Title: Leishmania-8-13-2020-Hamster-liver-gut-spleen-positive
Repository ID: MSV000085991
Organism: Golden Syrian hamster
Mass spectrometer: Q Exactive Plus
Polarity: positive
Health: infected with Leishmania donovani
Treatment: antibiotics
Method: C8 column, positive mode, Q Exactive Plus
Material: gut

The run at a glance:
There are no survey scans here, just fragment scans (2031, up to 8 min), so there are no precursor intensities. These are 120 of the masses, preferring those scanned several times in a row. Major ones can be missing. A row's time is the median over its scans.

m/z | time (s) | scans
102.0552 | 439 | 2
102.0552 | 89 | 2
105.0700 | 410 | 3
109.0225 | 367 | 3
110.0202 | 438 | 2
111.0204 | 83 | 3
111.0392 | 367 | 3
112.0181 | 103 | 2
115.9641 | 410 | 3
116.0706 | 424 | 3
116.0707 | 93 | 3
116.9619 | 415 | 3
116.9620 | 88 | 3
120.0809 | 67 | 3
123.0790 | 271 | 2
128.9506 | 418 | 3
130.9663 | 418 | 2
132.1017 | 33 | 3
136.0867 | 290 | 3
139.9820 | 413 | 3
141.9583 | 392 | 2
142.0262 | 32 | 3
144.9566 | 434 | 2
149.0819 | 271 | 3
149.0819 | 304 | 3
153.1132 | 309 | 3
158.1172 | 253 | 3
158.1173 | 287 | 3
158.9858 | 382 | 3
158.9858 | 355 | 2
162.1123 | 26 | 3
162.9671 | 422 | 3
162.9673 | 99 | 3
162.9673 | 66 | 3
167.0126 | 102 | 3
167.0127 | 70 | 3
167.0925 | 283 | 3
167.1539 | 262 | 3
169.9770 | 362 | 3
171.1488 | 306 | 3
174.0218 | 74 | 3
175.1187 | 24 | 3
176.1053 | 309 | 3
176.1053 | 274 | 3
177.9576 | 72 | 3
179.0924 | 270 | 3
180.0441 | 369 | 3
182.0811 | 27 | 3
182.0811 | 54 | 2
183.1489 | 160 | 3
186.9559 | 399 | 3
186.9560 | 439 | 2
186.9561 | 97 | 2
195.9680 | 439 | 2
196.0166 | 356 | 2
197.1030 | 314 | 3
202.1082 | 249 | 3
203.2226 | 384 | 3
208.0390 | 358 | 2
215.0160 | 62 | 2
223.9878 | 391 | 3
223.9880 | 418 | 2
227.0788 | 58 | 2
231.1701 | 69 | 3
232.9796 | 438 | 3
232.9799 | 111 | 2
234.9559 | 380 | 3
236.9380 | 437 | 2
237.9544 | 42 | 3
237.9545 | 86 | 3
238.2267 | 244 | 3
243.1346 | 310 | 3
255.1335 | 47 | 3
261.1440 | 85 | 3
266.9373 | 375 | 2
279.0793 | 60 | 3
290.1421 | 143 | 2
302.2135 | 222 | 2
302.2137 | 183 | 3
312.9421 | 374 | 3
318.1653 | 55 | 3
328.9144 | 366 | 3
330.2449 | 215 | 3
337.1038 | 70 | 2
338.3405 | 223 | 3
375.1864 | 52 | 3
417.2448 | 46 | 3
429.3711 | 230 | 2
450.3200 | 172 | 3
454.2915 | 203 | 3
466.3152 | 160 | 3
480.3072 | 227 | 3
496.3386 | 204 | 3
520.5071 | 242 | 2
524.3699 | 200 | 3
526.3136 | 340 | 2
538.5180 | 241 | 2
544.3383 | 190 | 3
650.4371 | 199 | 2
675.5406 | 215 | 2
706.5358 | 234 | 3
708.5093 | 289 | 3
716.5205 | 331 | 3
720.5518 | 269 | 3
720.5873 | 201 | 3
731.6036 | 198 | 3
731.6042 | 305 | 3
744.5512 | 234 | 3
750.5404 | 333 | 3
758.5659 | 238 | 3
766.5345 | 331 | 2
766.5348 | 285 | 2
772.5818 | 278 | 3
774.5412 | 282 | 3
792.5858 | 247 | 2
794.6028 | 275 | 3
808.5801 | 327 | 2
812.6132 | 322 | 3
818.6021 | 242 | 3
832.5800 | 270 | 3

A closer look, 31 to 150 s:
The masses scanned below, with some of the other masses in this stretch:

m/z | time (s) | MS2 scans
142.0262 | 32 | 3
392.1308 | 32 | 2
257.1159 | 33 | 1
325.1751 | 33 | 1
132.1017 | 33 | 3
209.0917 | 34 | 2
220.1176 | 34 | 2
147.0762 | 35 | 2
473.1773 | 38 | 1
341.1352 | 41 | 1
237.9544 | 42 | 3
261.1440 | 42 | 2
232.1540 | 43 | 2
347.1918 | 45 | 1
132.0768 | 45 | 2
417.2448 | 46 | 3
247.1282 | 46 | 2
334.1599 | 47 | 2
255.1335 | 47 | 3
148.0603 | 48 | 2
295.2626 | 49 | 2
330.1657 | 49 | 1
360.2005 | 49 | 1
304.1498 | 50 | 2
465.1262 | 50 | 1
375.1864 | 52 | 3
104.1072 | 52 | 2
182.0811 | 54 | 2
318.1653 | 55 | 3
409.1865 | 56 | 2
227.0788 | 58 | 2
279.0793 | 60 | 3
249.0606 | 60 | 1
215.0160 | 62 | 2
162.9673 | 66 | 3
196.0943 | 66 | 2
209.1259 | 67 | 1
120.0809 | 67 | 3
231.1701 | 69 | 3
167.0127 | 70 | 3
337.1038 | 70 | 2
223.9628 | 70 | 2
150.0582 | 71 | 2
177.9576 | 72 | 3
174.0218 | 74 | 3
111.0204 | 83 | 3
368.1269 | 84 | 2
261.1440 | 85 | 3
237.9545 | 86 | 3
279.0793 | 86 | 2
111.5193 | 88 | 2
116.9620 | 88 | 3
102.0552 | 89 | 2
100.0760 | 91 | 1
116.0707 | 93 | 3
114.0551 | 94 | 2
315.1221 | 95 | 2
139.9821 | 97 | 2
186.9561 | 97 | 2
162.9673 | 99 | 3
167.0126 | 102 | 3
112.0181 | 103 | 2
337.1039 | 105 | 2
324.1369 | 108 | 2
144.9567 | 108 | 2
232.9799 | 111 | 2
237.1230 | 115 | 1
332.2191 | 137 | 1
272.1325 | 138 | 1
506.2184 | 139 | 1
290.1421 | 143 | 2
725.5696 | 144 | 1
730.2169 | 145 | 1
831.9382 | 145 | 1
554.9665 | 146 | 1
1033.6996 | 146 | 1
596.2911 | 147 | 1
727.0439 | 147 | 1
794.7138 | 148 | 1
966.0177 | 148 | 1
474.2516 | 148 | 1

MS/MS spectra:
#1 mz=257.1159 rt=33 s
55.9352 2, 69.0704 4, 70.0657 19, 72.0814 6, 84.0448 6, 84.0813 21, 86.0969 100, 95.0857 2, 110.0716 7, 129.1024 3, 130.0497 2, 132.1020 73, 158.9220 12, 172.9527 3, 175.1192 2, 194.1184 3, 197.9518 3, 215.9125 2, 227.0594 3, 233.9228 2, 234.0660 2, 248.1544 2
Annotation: Ion formula probably C8H21N2O5S+. This ion alone may not settle the call. Estimated probability 0.72.

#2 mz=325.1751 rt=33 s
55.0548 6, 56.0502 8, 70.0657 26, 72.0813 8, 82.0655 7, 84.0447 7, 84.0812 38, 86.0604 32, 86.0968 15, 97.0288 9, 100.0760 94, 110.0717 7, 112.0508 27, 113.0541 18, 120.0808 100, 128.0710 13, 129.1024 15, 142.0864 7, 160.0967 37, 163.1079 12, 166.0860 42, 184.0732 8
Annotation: Ion formula probably C16H25N2O5+. The call may need more than this one scan. Estimated probability 0.75.

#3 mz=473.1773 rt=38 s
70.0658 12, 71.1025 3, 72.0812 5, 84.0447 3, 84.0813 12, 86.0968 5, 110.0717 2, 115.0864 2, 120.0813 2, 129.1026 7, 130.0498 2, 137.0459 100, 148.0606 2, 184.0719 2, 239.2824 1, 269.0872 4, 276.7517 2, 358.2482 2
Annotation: Small ions: 129.1026 C6H13N2O+, 84.0813 C5H10N+, 70.0658 C4H8N+. No confident formula. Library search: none.

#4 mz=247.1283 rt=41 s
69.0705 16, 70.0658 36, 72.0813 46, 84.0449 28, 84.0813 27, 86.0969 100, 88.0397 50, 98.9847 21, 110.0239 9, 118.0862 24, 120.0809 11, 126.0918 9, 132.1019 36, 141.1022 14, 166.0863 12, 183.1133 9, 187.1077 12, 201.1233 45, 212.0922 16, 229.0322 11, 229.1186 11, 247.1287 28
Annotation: Mass differences fit H2O + NH3 to 212.0922, CH2O2 to 201.1233, C2H4O2 to 187.1077, C5H7NO3 to 118.0862. C10H19N2O5+; most likely C10H18N2O5 as [M+H]+. No structure assigned. Estimated probability 0.96. Class: Carboxylic acids and derivatives.

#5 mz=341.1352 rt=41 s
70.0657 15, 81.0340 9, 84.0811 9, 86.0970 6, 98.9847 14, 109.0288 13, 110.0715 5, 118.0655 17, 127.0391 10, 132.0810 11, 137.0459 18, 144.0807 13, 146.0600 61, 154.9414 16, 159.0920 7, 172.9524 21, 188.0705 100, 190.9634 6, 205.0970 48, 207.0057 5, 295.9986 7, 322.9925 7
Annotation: Small ions: 144.0807 C10H10N+, 132.0810 C9H10N+, 118.0655 C8H8N+, 109.0288 C6H5O2+, 70.0657 C4H8N+. No confident formula. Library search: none.

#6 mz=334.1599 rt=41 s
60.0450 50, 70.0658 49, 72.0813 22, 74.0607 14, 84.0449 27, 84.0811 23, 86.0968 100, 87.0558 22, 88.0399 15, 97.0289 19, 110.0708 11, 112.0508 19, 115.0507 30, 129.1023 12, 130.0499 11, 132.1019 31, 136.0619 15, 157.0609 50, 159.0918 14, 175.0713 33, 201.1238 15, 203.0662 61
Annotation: C13H24N3O7+; most likely C13H23N3O7 as [M+H]+. No structure assigned. Estimated probability 0.95.
Chance of each structure for C13H23N3O7 [M+H]+:
- Ser-Asp-Ile, CCC(C)C(NC(=O)C(CC(=O)O)NC(=O)C(N)CO)C(=O)O (0.28)
- Ser-Asp-Leu, CC(C)CC(NC(=O)C(CC(=O)O)NC(=O)C(N)CO)C(=O)O (0.04)
- none of these (0.68)

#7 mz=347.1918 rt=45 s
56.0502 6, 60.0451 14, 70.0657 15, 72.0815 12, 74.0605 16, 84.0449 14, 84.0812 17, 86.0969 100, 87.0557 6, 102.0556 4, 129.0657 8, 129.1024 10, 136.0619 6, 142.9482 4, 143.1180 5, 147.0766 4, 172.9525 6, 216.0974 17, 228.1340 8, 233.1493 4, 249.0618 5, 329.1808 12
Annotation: [M+H]+ of C14H26N4O6; a weak lead is Ser-Gln-Ile, CCC(C)C(NC(=O)C(CCC(N)=O)NC(=O)C(N)CO)C(=O)O or something close to it. Estimated probability 0.52.
Chance of each structure for C14H26N4O6 [M+H]+:
- Ser-Gln-Ile, CCC(C)C(NC(=O)C(CCC(N)=O)NC(=O)C(N)CO)C(=O)O (0.13)
- Ser-Gln-Leu, CC(C)CC(NC(=O)C(CCC(N)=O)NC(=O)C(N)CO)C(=O)O (0.10)
- none of these (0.77)

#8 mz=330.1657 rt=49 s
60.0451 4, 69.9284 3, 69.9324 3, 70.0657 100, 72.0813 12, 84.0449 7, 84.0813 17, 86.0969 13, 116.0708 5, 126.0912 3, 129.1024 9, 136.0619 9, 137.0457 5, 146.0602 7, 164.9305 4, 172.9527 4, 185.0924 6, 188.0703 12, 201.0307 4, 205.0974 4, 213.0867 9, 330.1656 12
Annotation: Small ions: 129.1024 C6H13N2O+, 86.0969 C5H12N+, 84.0813 C5H10N+, 72.0813 C4H10N+, 70.0657 C4H8N+. Candidate ion formulas, none certain: C14H24N3O6+ 0.18. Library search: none.

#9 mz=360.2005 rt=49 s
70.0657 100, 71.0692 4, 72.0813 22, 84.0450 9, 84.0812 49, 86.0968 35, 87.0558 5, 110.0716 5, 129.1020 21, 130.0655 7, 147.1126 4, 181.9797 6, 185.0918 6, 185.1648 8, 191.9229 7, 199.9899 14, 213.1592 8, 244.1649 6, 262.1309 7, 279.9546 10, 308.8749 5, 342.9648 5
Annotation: Small ions: 86.0968 C5H12N+, 84.0812 C5H10N+, 84.0450 C4H6NO+, 72.0813 C4H10N+, 70.0657 C4H8N+. No confident formula. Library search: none.

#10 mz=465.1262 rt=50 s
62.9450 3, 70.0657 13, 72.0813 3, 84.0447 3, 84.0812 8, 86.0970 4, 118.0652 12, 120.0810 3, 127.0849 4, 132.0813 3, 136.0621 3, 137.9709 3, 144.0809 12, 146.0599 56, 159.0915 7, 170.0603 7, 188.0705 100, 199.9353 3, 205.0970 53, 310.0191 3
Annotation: Small ions: 159.0915 C10H11N2+, 144.0809 C10H10N+, 118.0652 C8H8N+, 84.0812 C5H10N+, 70.0657 C4H8N+. No confident formula. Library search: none.

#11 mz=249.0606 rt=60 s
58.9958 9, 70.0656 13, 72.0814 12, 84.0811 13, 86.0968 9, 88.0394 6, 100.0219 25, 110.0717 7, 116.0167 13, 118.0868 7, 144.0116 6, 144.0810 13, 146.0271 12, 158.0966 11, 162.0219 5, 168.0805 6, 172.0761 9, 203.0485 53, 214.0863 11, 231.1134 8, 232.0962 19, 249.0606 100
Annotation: Small ions: 88.0394 C3H6NO2+, 70.0656 C4H8N+. No confident formula. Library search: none.

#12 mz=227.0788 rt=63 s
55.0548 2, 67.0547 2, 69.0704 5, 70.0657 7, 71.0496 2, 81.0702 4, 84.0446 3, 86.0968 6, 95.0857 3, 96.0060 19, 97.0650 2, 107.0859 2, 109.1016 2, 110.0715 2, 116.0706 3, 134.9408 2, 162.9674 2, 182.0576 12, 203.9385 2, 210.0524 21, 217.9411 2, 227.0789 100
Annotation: Mass differences fit NH3 to 210.0524, CH3NO to 182.0576. [M+Na]+ of C11H12N2O2, probably Tryptophan, NC(Cc1c[nH]c2ccccc12)C(=O)O. Estimated probability 0.79.
Chance of each structure for C11H12N2O2 [M+Na]+:
- Tryptophan, NC(Cc1c[nH]c2ccccc12)C(=O)O (0.79)
- none of these (0.21)

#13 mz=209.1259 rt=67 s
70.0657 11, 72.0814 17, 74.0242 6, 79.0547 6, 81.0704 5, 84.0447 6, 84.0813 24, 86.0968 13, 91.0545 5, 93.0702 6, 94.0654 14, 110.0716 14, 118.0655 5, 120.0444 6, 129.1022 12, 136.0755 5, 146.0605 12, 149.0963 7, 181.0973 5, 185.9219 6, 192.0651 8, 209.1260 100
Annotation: Small ions: 86.0968 C5H12N+, 84.0813 C5H10N+, 84.0447 C4H6NO+, 72.0814 C4H10N+, 70.0657 C4H8N+. No confident formula. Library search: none.

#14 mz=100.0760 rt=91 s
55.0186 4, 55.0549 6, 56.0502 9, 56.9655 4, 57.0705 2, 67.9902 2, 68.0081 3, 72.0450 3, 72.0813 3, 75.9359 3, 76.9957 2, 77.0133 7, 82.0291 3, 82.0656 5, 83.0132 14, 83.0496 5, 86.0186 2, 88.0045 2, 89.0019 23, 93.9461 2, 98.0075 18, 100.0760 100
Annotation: Mass differences fit NH3 to 83.0496, H2O to 82.0656, CH3NO to 55.0549, C2H7N to 55.0186. Fragment formulas: 83.0496 C5H7O+, 82.0656 C5H8N+, 72.0813 C4H10N+, 56.0502 C3H6N+, 55.0549 C4H7+, 55.0186 C3H3O+. Composition C5H10NO+; not identified further.

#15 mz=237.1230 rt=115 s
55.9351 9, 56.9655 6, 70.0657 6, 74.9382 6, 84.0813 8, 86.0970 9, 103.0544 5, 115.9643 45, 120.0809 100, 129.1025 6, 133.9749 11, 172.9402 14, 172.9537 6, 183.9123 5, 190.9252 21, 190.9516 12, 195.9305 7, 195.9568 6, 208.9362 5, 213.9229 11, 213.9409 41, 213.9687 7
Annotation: C12H17N2O3+; most likely C12H16N2O3 as [M+H]+. No structure assigned. Much of the strong signal is not assigned to this ion.

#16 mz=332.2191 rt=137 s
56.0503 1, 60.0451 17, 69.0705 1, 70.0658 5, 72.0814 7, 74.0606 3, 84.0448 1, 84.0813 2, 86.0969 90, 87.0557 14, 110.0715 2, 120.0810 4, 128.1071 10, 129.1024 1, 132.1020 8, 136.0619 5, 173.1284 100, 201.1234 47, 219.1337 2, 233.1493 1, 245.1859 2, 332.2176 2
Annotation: Peaks explained: 201.1234 C9H17N2O3+, 173.1284 C8H17N2O2+, 128.1071 C7H14NO+, 87.0557 C3H7N2O+, 86.0969 C5H12N+, 60.0451 C2H6NO+. C15H30N3O5+; most likely C15H29N3O5 as [M+H]+. No structure assigned. Estimated probability 0.98.
Chance of each structure for C15H29N3O5 [M+H]+:
- Ser-Ile-Ile, CCC(C)C(NC(=O)C(NC(=O)C(N)CO)C(C)CC)C(=O)O (0.16)
- Ser-Ile-Leu, CCC(C)C(NC(=O)C(N)CO)C(=O)NC(CC(C)C)C(=O)O (0.10)
- Ser-Leu-Leu, CC(C)CC(NC(=O)C(CC(C)C)NC(=O)C(N)CO)C(=O)O (0.04)
- Ser-Leu-Ile, CCC(C)C(NC(=O)C(CC(C)C)NC(=O)C(N)CO)C(=O)O (0.04)
- none of these (0.66)

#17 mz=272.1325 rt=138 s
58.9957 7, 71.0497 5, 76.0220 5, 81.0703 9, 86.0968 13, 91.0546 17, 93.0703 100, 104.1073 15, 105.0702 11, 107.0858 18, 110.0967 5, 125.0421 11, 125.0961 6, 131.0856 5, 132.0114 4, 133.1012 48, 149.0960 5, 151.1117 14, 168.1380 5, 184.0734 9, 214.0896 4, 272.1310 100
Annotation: Small ions: 133.1012 C10H13+, 107.0858 C8H11+, 104.1073 C5H14NO+, 93.0703 C7H9+, 91.0546 C7H7+. No confident formula. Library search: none.

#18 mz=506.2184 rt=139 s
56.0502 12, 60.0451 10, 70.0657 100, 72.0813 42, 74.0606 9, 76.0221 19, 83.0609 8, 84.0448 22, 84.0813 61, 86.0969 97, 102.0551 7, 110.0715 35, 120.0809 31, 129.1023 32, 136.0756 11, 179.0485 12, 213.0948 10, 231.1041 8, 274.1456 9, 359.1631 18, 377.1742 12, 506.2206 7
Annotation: Small ions: 110.0715 C5H8N3+, 86.0969 C5H12N+, 84.0813 C5H10N+, 72.0813 C4H10N+, 70.0657 C4H8N+. No confident formula. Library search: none.

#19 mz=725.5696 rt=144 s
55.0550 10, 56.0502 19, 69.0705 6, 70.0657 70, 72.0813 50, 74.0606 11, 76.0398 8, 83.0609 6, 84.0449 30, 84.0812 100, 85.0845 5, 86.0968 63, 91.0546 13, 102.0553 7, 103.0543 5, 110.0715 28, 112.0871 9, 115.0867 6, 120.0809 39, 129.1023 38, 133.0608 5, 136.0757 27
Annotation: Small ions: 120.0809 C8H10N+, 86.0968 C5H12N+, 84.0812 C5H10N+, 72.0813 C4H10N+, 70.0657 C4H8N+. No confident formula. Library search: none.

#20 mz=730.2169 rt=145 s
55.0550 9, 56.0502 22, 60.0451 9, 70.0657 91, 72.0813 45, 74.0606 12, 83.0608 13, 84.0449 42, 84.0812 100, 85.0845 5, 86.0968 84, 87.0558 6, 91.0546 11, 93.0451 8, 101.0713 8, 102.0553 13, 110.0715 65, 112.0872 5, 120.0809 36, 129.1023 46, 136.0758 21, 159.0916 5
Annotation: Small ions: 110.0715 C5H8N3+, 86.0968 C5H12N+, 84.0812 C5H10N+, 72.0813 C4H10N+, 70.0657 C4H8N+. No confident formula. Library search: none.

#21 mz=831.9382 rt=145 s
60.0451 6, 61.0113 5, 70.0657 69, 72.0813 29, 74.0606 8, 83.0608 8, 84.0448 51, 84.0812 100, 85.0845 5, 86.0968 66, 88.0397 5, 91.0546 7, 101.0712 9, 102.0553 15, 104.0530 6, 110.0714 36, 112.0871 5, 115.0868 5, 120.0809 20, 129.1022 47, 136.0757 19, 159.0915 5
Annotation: Small ions: 110.0714 C5H8N3+, 86.0968 C5H12N+, 84.0812 C5H10N+, 84.0448 C4H6NO+, 70.0657 C4H8N+. No confident formula. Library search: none.

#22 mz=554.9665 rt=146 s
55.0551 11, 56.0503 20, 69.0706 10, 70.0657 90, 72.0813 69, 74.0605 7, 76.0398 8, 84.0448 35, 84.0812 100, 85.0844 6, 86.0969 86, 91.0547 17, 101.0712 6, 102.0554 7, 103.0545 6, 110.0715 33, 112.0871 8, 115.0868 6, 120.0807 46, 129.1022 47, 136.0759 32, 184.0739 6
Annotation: Small ions: 120.0807 C8H10N+, 86.0969 C5H12N+, 84.0812 C5H10N+, 72.0813 C4H10N+, 70.0657 C4H8N+. No confident formula. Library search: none.

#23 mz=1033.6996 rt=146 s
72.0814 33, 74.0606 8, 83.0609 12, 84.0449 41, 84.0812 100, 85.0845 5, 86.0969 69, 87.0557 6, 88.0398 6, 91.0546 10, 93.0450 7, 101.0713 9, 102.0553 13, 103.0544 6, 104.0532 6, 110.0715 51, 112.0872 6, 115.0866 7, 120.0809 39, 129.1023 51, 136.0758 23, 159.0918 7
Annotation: Small ions: 120.0809 C8H10N+, 110.0715 C5H8N3+, 86.0969 C5H12N+, 84.0812 C5H10N+, 84.0449 C4H6NO+. No confident formula. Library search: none.

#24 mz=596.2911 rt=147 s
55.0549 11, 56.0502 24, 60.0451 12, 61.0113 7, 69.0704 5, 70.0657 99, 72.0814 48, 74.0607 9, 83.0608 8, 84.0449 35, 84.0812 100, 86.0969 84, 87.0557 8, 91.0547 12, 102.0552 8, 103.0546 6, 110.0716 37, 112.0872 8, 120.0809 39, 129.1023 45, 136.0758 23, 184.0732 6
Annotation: Small ions: 120.0809 C8H10N+, 86.0969 C5H12N+, 84.0812 C5H10N+, 72.0814 C4H10N+, 70.0657 C4H8N+. No confident formula. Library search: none.

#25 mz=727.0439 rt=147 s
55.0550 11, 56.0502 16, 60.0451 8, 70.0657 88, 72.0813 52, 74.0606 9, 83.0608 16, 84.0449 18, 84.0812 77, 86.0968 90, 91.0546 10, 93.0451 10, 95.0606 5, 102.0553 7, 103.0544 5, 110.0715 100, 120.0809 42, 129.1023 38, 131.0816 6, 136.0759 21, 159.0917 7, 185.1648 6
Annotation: Small ions: 110.0715 C5H8N3+, 86.0968 C5H12N+, 84.0812 C5H10N+, 72.0813 C4H10N+, 70.0657 C4H8N+. No confident formula. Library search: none.

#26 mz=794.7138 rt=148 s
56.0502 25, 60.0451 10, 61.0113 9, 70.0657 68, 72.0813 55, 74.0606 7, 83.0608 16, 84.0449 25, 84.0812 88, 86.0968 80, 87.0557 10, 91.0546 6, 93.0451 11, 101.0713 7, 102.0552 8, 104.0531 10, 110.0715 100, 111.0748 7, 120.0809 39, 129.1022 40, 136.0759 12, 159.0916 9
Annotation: Small ions: 110.0715 C5H8N3+, 86.0968 C5H12N+, 84.0812 C5H10N+, 72.0813 C4H10N+, 70.0657 C4H8N+. No confident formula. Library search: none.

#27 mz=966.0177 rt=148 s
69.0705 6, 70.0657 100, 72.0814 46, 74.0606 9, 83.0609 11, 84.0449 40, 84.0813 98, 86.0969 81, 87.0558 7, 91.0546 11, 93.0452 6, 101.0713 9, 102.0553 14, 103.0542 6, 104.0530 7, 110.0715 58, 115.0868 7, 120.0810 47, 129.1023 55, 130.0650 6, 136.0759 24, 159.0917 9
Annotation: Small ions: 120.0810 C8H10N+, 110.0715 C5H8N3+, 86.0969 C5H12N+, 84.0813 C5H10N+, 70.0657 C4H8N+. No confident formula. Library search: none.

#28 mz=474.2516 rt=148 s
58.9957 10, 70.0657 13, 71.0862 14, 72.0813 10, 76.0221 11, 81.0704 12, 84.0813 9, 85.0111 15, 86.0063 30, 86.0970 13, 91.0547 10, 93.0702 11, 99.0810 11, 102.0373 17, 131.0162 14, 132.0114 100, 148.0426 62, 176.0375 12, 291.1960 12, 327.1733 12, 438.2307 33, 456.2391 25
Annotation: C23H40NO7S+; most likely C23H39NO7S as [M+H]+. No structure assigned. Estimated probability 0.85.

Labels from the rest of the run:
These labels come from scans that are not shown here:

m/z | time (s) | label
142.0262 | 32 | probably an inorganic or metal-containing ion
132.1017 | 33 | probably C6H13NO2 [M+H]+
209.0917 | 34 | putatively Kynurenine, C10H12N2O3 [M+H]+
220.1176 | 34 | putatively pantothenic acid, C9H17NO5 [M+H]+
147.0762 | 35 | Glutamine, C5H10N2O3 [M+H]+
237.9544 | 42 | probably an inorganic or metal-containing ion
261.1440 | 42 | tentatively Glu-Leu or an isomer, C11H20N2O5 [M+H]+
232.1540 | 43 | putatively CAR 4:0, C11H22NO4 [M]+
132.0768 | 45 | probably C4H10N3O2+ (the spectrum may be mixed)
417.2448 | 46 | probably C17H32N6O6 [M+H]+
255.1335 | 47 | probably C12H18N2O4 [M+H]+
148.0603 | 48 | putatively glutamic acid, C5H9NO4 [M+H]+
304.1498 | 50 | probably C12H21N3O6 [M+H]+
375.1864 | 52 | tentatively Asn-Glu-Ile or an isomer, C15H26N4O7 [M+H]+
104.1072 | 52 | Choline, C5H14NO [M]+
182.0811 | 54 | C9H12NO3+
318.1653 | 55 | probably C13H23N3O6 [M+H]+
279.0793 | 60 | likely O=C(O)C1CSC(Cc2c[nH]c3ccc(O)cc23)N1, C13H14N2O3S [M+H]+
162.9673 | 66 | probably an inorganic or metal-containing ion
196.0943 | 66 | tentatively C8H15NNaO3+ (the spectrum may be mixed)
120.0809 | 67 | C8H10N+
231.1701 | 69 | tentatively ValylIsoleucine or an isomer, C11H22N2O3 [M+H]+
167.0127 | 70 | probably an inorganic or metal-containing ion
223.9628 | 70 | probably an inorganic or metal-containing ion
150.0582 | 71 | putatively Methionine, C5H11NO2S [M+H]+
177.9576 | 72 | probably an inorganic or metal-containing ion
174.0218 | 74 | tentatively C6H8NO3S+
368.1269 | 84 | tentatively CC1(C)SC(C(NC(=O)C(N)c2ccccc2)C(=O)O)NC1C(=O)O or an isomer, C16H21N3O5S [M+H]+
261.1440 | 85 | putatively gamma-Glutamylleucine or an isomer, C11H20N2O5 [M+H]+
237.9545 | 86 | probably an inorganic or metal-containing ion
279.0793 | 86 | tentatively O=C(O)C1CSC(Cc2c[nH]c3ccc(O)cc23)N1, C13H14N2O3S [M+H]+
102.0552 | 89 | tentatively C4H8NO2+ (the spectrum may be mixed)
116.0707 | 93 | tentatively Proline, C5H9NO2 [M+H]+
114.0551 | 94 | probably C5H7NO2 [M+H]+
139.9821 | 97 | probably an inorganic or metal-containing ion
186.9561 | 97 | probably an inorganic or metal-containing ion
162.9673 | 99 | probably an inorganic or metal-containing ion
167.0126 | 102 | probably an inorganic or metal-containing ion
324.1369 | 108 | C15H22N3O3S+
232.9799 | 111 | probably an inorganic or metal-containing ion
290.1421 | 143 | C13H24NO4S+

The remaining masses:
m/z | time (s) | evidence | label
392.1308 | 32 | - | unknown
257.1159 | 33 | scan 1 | tentatively C8H21N2O5S+
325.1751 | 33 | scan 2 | tentatively C16H25N2O5+
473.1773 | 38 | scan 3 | unknown
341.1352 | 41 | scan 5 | unknown
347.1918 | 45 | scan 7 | tentatively Ser-Gln-Ile or an isomer, C14H26N4O6 [M+H]+
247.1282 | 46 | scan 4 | probably C10H18N2O5 [M+H]+
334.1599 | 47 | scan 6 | probably C13H23N3O7 [M+H]+
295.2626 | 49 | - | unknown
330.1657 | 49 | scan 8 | unknown
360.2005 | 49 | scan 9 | unknown
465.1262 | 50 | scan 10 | unknown
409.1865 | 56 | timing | probably [2M+H]+ of the molecule that gives 227.0788 (likely Tryptophan)
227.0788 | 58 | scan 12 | likely Tryptophan, C11H12N2O2 [M+Na]+
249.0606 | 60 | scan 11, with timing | probably [M+2Na-H]+ of the molecule that gives 227.0788 (likely Tryptophan)
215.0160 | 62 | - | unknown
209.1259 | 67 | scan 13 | unknown
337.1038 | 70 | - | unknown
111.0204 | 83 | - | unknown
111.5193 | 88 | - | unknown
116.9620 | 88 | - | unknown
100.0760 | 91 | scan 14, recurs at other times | probably C5H10NO+ (perhaps background, or a peak's tail)
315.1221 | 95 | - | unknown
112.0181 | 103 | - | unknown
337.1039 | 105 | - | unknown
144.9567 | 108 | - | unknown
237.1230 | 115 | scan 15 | probably C12H16N2O3 [M+H]+ (the spectrum may be mixed)
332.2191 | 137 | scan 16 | probably C15H29N3O5 [M+H]+
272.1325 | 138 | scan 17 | unknown
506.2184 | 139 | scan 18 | unknown
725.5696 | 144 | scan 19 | unknown
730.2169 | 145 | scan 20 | unknown
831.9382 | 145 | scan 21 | unknown
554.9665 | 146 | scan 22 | unknown
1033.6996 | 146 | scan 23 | unknown
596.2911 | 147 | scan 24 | unknown
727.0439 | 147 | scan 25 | unknown
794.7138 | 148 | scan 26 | unknown
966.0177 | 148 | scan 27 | unknown
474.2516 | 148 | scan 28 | probably C23H39NO7S [M+H]+

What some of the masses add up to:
- At 58 s, 3 masses probably come from one molecule, likely Tryptophan (C11H12N2O2): 227.0788 [M+Na]+, 249.0606 [M+2Na-H]+ and 409.1865 [2M+H]+.